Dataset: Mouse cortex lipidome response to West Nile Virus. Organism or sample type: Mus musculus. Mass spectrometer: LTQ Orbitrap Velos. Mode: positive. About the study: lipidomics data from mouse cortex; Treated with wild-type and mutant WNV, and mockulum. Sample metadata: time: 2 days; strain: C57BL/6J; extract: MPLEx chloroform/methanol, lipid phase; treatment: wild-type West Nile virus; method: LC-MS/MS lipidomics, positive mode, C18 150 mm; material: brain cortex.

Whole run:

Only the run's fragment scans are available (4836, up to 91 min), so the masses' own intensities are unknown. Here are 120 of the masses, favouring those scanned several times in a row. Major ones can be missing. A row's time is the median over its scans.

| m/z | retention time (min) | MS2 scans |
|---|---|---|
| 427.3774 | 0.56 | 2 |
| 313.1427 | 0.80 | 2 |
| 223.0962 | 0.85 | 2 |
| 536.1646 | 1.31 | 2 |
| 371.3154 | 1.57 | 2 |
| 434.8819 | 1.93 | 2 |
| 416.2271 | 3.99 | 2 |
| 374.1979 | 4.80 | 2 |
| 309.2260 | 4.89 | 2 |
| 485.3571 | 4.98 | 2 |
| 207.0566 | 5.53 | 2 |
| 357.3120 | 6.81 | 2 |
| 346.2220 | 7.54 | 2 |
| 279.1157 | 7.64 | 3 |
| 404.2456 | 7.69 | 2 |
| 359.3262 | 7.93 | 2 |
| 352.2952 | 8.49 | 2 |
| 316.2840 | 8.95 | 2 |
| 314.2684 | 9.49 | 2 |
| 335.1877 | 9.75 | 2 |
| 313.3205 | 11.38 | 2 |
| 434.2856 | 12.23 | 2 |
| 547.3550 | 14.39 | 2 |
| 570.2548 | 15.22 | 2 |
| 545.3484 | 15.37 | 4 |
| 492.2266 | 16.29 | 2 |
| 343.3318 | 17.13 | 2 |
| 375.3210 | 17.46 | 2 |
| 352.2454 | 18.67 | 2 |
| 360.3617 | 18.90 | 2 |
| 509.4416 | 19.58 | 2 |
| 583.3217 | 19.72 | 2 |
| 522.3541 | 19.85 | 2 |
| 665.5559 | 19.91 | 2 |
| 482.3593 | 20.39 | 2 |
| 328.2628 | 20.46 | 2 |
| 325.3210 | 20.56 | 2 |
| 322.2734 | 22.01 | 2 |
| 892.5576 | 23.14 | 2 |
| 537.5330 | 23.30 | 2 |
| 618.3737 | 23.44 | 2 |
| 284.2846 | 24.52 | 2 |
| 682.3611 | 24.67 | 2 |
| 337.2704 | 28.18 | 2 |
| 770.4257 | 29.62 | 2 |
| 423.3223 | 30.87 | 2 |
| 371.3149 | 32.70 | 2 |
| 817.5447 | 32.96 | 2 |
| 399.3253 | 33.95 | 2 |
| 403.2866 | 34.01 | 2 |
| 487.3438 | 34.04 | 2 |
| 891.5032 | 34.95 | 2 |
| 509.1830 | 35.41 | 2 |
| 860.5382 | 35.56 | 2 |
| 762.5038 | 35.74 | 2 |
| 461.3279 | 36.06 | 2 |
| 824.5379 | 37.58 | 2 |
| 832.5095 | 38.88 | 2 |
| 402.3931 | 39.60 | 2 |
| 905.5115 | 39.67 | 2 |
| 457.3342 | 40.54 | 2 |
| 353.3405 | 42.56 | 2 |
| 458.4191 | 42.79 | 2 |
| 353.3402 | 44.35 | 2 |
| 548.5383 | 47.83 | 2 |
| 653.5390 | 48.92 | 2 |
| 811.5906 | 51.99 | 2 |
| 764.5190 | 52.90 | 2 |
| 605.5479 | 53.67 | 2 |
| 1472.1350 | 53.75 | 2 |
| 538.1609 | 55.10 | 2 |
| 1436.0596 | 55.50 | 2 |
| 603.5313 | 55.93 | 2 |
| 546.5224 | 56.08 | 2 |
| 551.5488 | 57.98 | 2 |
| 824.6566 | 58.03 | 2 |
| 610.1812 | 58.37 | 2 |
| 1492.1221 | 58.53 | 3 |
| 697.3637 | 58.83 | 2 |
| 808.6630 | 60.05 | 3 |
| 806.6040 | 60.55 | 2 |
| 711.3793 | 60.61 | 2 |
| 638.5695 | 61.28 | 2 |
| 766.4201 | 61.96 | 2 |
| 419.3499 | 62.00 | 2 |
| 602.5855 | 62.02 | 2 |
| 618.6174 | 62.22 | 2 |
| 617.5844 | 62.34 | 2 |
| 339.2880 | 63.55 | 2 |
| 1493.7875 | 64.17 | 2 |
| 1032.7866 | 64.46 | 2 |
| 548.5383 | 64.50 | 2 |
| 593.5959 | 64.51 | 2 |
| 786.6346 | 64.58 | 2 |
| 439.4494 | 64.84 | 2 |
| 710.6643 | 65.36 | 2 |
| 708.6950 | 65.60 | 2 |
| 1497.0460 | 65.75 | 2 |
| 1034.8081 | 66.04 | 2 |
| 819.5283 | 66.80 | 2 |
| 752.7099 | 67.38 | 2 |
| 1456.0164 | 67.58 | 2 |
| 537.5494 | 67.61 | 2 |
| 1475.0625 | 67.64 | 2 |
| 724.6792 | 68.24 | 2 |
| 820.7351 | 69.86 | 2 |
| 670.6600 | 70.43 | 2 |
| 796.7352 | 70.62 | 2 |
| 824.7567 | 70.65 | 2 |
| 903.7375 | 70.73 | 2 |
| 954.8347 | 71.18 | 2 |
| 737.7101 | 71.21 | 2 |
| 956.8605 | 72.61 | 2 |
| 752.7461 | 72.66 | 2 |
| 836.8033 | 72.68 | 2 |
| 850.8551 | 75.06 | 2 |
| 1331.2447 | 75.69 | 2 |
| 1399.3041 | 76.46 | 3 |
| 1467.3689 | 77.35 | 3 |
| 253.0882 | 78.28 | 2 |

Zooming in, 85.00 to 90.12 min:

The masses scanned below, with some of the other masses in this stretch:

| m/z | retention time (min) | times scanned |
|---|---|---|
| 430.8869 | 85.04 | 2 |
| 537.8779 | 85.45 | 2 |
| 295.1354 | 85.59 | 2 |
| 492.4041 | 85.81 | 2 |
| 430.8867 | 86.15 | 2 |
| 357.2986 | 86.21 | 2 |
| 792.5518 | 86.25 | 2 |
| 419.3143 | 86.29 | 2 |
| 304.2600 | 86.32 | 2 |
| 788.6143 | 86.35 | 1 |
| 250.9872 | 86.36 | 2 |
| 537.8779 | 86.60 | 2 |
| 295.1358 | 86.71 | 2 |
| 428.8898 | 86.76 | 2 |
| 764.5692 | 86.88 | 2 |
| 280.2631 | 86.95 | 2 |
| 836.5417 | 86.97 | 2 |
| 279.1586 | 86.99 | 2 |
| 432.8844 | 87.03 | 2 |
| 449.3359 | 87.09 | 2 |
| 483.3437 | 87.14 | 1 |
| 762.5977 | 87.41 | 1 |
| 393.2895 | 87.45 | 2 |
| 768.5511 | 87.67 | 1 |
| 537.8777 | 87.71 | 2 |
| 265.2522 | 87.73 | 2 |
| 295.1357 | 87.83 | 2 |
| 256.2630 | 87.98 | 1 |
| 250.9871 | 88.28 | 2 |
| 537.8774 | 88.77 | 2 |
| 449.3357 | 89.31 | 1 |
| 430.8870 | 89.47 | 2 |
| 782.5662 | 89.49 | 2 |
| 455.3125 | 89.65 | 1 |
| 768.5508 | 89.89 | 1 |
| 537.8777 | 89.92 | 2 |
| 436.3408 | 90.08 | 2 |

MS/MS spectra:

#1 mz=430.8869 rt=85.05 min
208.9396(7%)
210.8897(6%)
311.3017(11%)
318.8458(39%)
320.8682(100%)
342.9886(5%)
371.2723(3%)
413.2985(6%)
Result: Likely inorganic or metal-containing ion. Estimated probability 0.80.

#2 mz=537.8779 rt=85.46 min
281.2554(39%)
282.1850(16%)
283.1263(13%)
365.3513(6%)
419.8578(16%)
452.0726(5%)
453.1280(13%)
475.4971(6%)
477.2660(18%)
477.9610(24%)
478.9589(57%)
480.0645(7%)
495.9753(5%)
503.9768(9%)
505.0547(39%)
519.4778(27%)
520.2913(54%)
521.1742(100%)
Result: Likely inorganic or metal-containing ion. A better scan would help confirm this. Estimated probability 0.78.

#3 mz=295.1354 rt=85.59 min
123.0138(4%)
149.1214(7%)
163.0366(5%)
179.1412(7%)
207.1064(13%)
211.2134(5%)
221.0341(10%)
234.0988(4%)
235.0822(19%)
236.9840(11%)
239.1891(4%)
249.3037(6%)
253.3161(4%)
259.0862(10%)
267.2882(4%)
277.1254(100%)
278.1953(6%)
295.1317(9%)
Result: Precursor loses H2O to 277.1254. Tentative formulas, best first: C16H23O3S+ 0.08. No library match.

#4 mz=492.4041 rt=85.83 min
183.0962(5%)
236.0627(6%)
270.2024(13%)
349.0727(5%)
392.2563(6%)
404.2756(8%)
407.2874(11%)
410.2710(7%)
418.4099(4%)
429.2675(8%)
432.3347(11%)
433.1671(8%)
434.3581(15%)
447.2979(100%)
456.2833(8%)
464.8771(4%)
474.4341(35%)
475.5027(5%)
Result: Tentative composition C30H54NO4+. A better scan would help confirm this. Some main peaks are unassigned, so the spectrum may be mixed.

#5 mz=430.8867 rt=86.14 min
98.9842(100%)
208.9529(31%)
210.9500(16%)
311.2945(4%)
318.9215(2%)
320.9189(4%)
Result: Likely inorganic or metal-containing ion. Estimated probability 0.80.

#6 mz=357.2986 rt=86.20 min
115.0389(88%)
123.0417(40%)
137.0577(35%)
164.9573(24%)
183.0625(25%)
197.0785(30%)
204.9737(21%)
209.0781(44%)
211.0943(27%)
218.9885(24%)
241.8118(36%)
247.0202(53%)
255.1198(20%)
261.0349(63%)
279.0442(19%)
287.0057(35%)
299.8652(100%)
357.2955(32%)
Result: C21H41O4+; most likely C21H40O4 as [M+H]+. No structure assigned.

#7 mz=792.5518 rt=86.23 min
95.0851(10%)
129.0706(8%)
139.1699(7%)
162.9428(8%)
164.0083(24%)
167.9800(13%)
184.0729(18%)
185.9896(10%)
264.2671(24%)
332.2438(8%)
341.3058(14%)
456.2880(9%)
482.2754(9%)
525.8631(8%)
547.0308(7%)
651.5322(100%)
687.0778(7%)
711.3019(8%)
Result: Composition C45H79NO8P+; not identified further.

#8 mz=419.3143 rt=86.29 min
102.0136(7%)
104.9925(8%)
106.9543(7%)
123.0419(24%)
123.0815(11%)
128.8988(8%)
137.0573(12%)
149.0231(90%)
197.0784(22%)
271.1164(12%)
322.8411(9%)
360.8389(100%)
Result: C26H43O4+; most likely C26H42O4 as [M+H]+. No structure assigned.

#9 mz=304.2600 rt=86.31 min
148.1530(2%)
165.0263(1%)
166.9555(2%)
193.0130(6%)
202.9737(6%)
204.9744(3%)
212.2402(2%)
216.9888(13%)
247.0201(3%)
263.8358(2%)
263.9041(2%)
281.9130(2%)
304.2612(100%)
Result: Composition C18H35NNaO+; not identified further. Another ion of the same compound would help confirm this.

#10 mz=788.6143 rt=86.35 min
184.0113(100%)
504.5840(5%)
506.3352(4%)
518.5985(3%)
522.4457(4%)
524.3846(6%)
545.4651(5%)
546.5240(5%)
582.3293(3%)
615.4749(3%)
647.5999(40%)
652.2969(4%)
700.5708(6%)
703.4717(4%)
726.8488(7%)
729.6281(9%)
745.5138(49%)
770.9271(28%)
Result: Level 3: PE 39:1 | C44H86NO8P | [M+H]+. Only the total of carbons and double bonds is known.
Fragment ions: 647.5999: C42H79O4+ | 546.5240: C36H68NO2+

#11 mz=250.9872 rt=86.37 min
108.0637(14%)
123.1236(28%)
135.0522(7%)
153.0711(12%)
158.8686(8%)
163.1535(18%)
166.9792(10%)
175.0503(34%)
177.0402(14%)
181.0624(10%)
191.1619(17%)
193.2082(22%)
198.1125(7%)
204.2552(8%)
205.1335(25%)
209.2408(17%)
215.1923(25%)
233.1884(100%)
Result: Likely inorganic or metal-containing ion. A better scan would help confirm this. Estimated probability 0.78.

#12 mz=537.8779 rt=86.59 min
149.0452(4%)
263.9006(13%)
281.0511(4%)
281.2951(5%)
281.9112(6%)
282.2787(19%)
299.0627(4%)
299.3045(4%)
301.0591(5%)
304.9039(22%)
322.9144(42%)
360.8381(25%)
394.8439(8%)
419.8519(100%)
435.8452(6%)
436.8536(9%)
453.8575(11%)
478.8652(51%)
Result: Likely inorganic or metal-containing ion. Estimated probability 0.80.

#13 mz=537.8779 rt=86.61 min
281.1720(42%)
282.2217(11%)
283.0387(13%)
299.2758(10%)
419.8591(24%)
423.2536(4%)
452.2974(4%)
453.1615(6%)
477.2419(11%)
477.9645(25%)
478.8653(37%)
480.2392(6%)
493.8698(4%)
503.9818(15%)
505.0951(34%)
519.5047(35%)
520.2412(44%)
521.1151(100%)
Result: Likely inorganic or metal-containing ion. A better scan would help confirm this. Estimated probability 0.78.

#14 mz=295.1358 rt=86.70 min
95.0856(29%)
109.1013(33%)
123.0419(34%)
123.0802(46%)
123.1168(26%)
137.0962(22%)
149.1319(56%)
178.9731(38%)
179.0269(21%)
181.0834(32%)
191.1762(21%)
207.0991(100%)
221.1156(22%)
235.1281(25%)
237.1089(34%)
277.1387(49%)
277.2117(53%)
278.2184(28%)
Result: Low-mass fragments fit 149.1319 C11H17+, 137.0962 C9H13O+, 123.1168 C9H15+, 123.0802 C8H11O+, 109.1013 C8H13+, 95.0856 C7H11+. No formula scored well. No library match.

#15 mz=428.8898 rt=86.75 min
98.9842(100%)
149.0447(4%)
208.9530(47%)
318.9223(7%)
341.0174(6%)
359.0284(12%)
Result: Composition C9H16Cl6O4P+; not identified further.

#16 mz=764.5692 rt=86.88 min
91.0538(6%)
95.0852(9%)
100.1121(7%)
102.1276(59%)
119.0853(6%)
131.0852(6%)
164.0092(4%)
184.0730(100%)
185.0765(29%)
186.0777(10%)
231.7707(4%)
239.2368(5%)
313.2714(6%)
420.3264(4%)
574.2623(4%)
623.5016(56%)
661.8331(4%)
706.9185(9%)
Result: Low-mass fragments fit 131.0852 C10H11+, 119.0853 C9H11+, 102.1276 C6H16N+, 100.1121 C6H14N+, 95.0852 C7H11+, 91.0538 C7H7+. No formula scored well. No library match.

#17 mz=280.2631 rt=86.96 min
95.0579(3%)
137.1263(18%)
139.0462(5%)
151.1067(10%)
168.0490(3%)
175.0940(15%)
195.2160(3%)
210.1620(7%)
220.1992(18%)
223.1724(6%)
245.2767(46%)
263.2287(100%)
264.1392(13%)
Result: Composition C18H34NO+; not identified further. A better scan would help confirm this. Some main peaks are unassigned, so the spectrum may be mixed.

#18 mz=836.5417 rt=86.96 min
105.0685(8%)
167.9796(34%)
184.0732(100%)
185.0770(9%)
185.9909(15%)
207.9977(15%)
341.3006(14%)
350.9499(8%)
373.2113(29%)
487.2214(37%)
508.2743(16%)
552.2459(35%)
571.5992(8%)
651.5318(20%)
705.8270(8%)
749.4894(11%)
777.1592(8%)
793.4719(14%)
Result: Tentative composition C46H79NO10P+.

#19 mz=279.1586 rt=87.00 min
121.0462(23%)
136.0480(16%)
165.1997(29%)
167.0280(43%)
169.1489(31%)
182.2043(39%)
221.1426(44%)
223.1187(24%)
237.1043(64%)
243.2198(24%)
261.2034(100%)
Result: Composition C16H23O4+; not identified further. A better scan would help confirm this. Some main peaks are unassigned, so the spectrum may be mixed.

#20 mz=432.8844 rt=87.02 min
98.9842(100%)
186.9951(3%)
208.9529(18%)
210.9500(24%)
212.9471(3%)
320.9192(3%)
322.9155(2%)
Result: Likely inorganic or metal-containing ion. Estimated probability 0.80.

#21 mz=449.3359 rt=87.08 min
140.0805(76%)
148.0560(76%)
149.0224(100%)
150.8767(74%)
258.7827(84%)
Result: Tentative composition C26H45N2O4+. A better scan would help confirm this.

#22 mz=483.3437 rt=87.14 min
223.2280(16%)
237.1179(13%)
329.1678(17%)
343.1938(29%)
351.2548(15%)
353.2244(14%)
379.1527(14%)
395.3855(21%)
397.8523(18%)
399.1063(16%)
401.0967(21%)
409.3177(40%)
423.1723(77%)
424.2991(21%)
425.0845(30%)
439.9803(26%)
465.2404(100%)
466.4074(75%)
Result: Tentative composition C29H48NaO4+. A better scan would help confirm this.

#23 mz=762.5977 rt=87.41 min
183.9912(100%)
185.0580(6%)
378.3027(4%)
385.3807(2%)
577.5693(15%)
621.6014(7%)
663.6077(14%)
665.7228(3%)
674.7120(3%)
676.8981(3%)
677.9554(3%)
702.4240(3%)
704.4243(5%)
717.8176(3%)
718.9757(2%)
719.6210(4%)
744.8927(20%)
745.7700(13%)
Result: Tentatively the lipid PC 34:0 (C42H84NO8P, [M+H]+). Estimated probability 0.69.
Fragment ions: 663.6077: C39H84O5P+ (C3HNO3 lost) | 185.0580: C5H14O5P+ | 183.9912: C7H5O4P+•

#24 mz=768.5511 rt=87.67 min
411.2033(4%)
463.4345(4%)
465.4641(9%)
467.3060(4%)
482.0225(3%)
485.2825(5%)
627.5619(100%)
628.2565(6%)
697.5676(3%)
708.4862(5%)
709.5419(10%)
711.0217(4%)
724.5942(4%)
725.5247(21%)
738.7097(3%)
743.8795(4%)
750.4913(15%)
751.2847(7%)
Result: Tentative composition C43H79NO8P+. Estimated probability 0.74.
Fragment ions: 465.4641: C31H61O2+

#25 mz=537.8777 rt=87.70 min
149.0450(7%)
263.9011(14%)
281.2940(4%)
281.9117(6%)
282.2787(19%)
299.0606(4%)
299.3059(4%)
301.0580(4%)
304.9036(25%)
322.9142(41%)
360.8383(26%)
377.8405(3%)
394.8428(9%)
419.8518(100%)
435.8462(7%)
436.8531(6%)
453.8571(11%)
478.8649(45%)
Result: Likely inorganic or metal-containing ion. Estimated probability 0.80.

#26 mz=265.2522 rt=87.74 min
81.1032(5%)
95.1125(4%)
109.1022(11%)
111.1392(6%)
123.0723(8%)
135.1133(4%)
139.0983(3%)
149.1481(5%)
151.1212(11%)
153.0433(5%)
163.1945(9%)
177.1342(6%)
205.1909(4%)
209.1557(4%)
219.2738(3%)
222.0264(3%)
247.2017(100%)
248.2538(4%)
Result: Composition C18H33O+; not identified further. A better scan would help confirm this. Some main peaks are unassigned, so the spectrum may be mixed.

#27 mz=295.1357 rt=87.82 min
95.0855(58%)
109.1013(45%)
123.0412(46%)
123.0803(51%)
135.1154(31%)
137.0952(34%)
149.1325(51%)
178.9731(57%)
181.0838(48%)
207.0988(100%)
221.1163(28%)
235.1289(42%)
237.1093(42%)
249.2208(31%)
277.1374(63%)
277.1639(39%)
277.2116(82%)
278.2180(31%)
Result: Low-mass fragments fit 149.1325 C11H17+, 123.0803 C8H11O+, 109.1013 C8H13+, 95.0855 C7H11+. No formula scored well. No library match.

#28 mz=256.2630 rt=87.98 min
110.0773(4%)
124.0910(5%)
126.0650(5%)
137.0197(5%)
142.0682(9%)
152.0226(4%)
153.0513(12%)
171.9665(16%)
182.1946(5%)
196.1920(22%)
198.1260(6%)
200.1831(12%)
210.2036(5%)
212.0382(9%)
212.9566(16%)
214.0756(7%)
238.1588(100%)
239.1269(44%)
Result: Tentative composition C16H34NO+.

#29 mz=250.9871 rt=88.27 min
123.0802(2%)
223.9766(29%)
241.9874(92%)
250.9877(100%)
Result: Likely inorganic or metal-containing ion. Estimated probability 0.80.

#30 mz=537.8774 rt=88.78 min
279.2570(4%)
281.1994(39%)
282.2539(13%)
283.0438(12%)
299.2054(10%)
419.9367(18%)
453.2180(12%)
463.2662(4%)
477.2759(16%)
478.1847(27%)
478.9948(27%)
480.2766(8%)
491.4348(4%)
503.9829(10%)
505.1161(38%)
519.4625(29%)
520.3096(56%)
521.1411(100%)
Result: Likely inorganic or metal-containing ion. A better scan would help confirm this. Estimated probability 0.78.

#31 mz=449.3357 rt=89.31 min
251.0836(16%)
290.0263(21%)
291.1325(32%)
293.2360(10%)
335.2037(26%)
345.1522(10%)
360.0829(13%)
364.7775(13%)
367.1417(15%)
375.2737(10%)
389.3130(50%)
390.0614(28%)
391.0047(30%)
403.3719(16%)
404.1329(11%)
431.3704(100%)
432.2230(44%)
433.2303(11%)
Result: Composition C26H45N2O4+; not identified further. A better scan would help confirm this.

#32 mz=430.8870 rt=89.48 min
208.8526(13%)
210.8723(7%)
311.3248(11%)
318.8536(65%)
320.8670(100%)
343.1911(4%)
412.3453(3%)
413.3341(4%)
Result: Likely inorganic or metal-containing ion. A better scan would help confirm this. Estimated probability 0.78.

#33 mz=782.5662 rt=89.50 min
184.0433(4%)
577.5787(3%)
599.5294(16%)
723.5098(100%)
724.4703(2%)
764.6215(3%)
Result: Composition C42H82NNaO8P+; not identified further. A better scan would help confirm this. Some main peaks are unassigned, so the spectrum may be mixed.

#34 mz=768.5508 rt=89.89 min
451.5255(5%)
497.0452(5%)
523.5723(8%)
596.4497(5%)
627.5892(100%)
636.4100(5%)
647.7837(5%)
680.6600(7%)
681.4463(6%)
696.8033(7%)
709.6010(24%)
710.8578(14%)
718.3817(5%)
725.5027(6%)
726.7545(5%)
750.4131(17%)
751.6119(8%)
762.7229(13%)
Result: Tentative composition C43H79NO8P+.

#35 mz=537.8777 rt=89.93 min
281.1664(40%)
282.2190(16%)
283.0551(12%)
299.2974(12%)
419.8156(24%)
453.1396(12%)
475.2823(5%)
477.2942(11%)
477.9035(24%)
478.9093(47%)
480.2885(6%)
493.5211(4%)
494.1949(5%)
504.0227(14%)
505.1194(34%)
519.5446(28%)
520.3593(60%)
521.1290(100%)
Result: Likely inorganic or metal-containing ion. A better scan would help confirm this. Estimated probability 0.78.

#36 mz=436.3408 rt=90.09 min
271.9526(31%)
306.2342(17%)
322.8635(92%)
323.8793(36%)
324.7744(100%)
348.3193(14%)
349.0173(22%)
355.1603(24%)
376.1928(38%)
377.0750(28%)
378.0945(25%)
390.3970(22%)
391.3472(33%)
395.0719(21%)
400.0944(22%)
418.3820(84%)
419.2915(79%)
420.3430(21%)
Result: Tentative composition C26H46NO4+. Some main peaks are unassigned, so the spectrum may be mixed.

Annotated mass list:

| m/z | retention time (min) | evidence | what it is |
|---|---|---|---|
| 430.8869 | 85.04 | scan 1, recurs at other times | probably an inorganic or metal-containing ion (perhaps background, or a peak's tail) |
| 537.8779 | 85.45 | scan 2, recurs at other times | probably an inorganic or metal-containing ion (perhaps background, or a peak's tail) |
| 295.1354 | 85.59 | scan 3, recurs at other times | unknown (perhaps background, or a peak's tail) |
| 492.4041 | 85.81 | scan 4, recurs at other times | tentatively C30H54NO4+ (the spectrum may be mixed) (perhaps background, or a peak's tail) |
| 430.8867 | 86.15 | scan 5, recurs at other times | probably an inorganic or metal-containing ion (perhaps background, or a peak's tail) |
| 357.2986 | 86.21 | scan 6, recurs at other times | probably C21H40O4 [M+H]+ (perhaps background, or a peak's tail) |
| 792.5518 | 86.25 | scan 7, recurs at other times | probably C45H79NO8P+ (perhaps background, or a peak's tail) |
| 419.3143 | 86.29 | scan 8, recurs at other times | probably C26H42O4 [M+H]+ (perhaps background, or a peak's tail) |
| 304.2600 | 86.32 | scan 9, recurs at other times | probably C18H35NNaO+ (perhaps background, or a peak's tail) |
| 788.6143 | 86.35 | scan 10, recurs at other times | PE 39:1, C44H86NO8P [M+H]+ (perhaps background, or a peak's tail) |
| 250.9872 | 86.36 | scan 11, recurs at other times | probably an inorganic or metal-containing ion (perhaps background, or a peak's tail) |
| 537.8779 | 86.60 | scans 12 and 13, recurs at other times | probably an inorganic or metal-containing ion (perhaps background, or a peak's tail) |
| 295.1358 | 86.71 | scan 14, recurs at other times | unknown (perhaps background, or a peak's tail) |
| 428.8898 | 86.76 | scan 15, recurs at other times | probably C9H16Cl6O4P+ (perhaps background, or a peak's tail) |
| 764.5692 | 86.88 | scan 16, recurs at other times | unknown (perhaps background, or a peak's tail) |
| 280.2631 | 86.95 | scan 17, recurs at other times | probably C18H34NO+ (the spectrum may be mixed) (perhaps background, or a peak's tail) |
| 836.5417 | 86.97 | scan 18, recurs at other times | tentatively C46H79NO10P+ (perhaps background, or a peak's tail) |
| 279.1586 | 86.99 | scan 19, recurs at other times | probably C16H23O4+ (the spectrum may be mixed) (perhaps background, or a peak's tail) |
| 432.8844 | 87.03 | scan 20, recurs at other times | probably an inorganic or metal-containing ion (perhaps background, or a peak's tail) |
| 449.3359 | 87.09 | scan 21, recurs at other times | tentatively C26H45N2O4+ (perhaps background, or a peak's tail) |
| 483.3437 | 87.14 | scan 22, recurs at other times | tentatively C29H48NaO4+ (perhaps background, or a peak's tail) |
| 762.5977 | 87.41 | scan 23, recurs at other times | tentatively PC 34:0, C42H84NO8P [M+H]+ (perhaps background, or a peak's tail) |
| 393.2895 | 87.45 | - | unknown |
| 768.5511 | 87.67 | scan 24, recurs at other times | tentatively C43H79NO8P+ (perhaps background, or a peak's tail) |
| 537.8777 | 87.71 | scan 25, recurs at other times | probably an inorganic or metal-containing ion (perhaps background, or a peak's tail) |
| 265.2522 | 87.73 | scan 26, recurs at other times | probably C18H33O+ (the spectrum may be mixed) (perhaps background, or a peak's tail) |
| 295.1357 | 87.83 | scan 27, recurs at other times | unknown (perhaps background, or a peak's tail) |
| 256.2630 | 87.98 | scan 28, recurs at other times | tentatively C16H34NO+ (perhaps background, or a peak's tail) |
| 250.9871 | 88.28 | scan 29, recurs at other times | probably an inorganic or metal-containing ion (perhaps background, or a peak's tail) |
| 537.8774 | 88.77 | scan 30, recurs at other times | probably an inorganic or metal-containing ion (perhaps background, or a peak's tail) |
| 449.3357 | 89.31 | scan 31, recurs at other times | probably C26H45N2O4+ (perhaps background, or a peak's tail) |
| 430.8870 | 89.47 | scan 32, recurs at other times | probably an inorganic or metal-containing ion (perhaps background, or a peak's tail) |
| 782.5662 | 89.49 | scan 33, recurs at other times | probably C42H82NNaO8P+ (the spectrum may be mixed) (perhaps background, or a peak's tail) |
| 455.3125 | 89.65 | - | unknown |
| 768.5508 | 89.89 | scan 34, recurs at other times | tentatively C43H79NO8P+ (perhaps background, or a peak's tail) |
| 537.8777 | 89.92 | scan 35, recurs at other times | probably an inorganic or metal-containing ion (perhaps background, or a peak's tail) |
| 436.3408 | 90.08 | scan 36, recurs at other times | tentatively C26H46NO4+ (the spectrum may be mixed) (perhaps background, or a peak's tail) |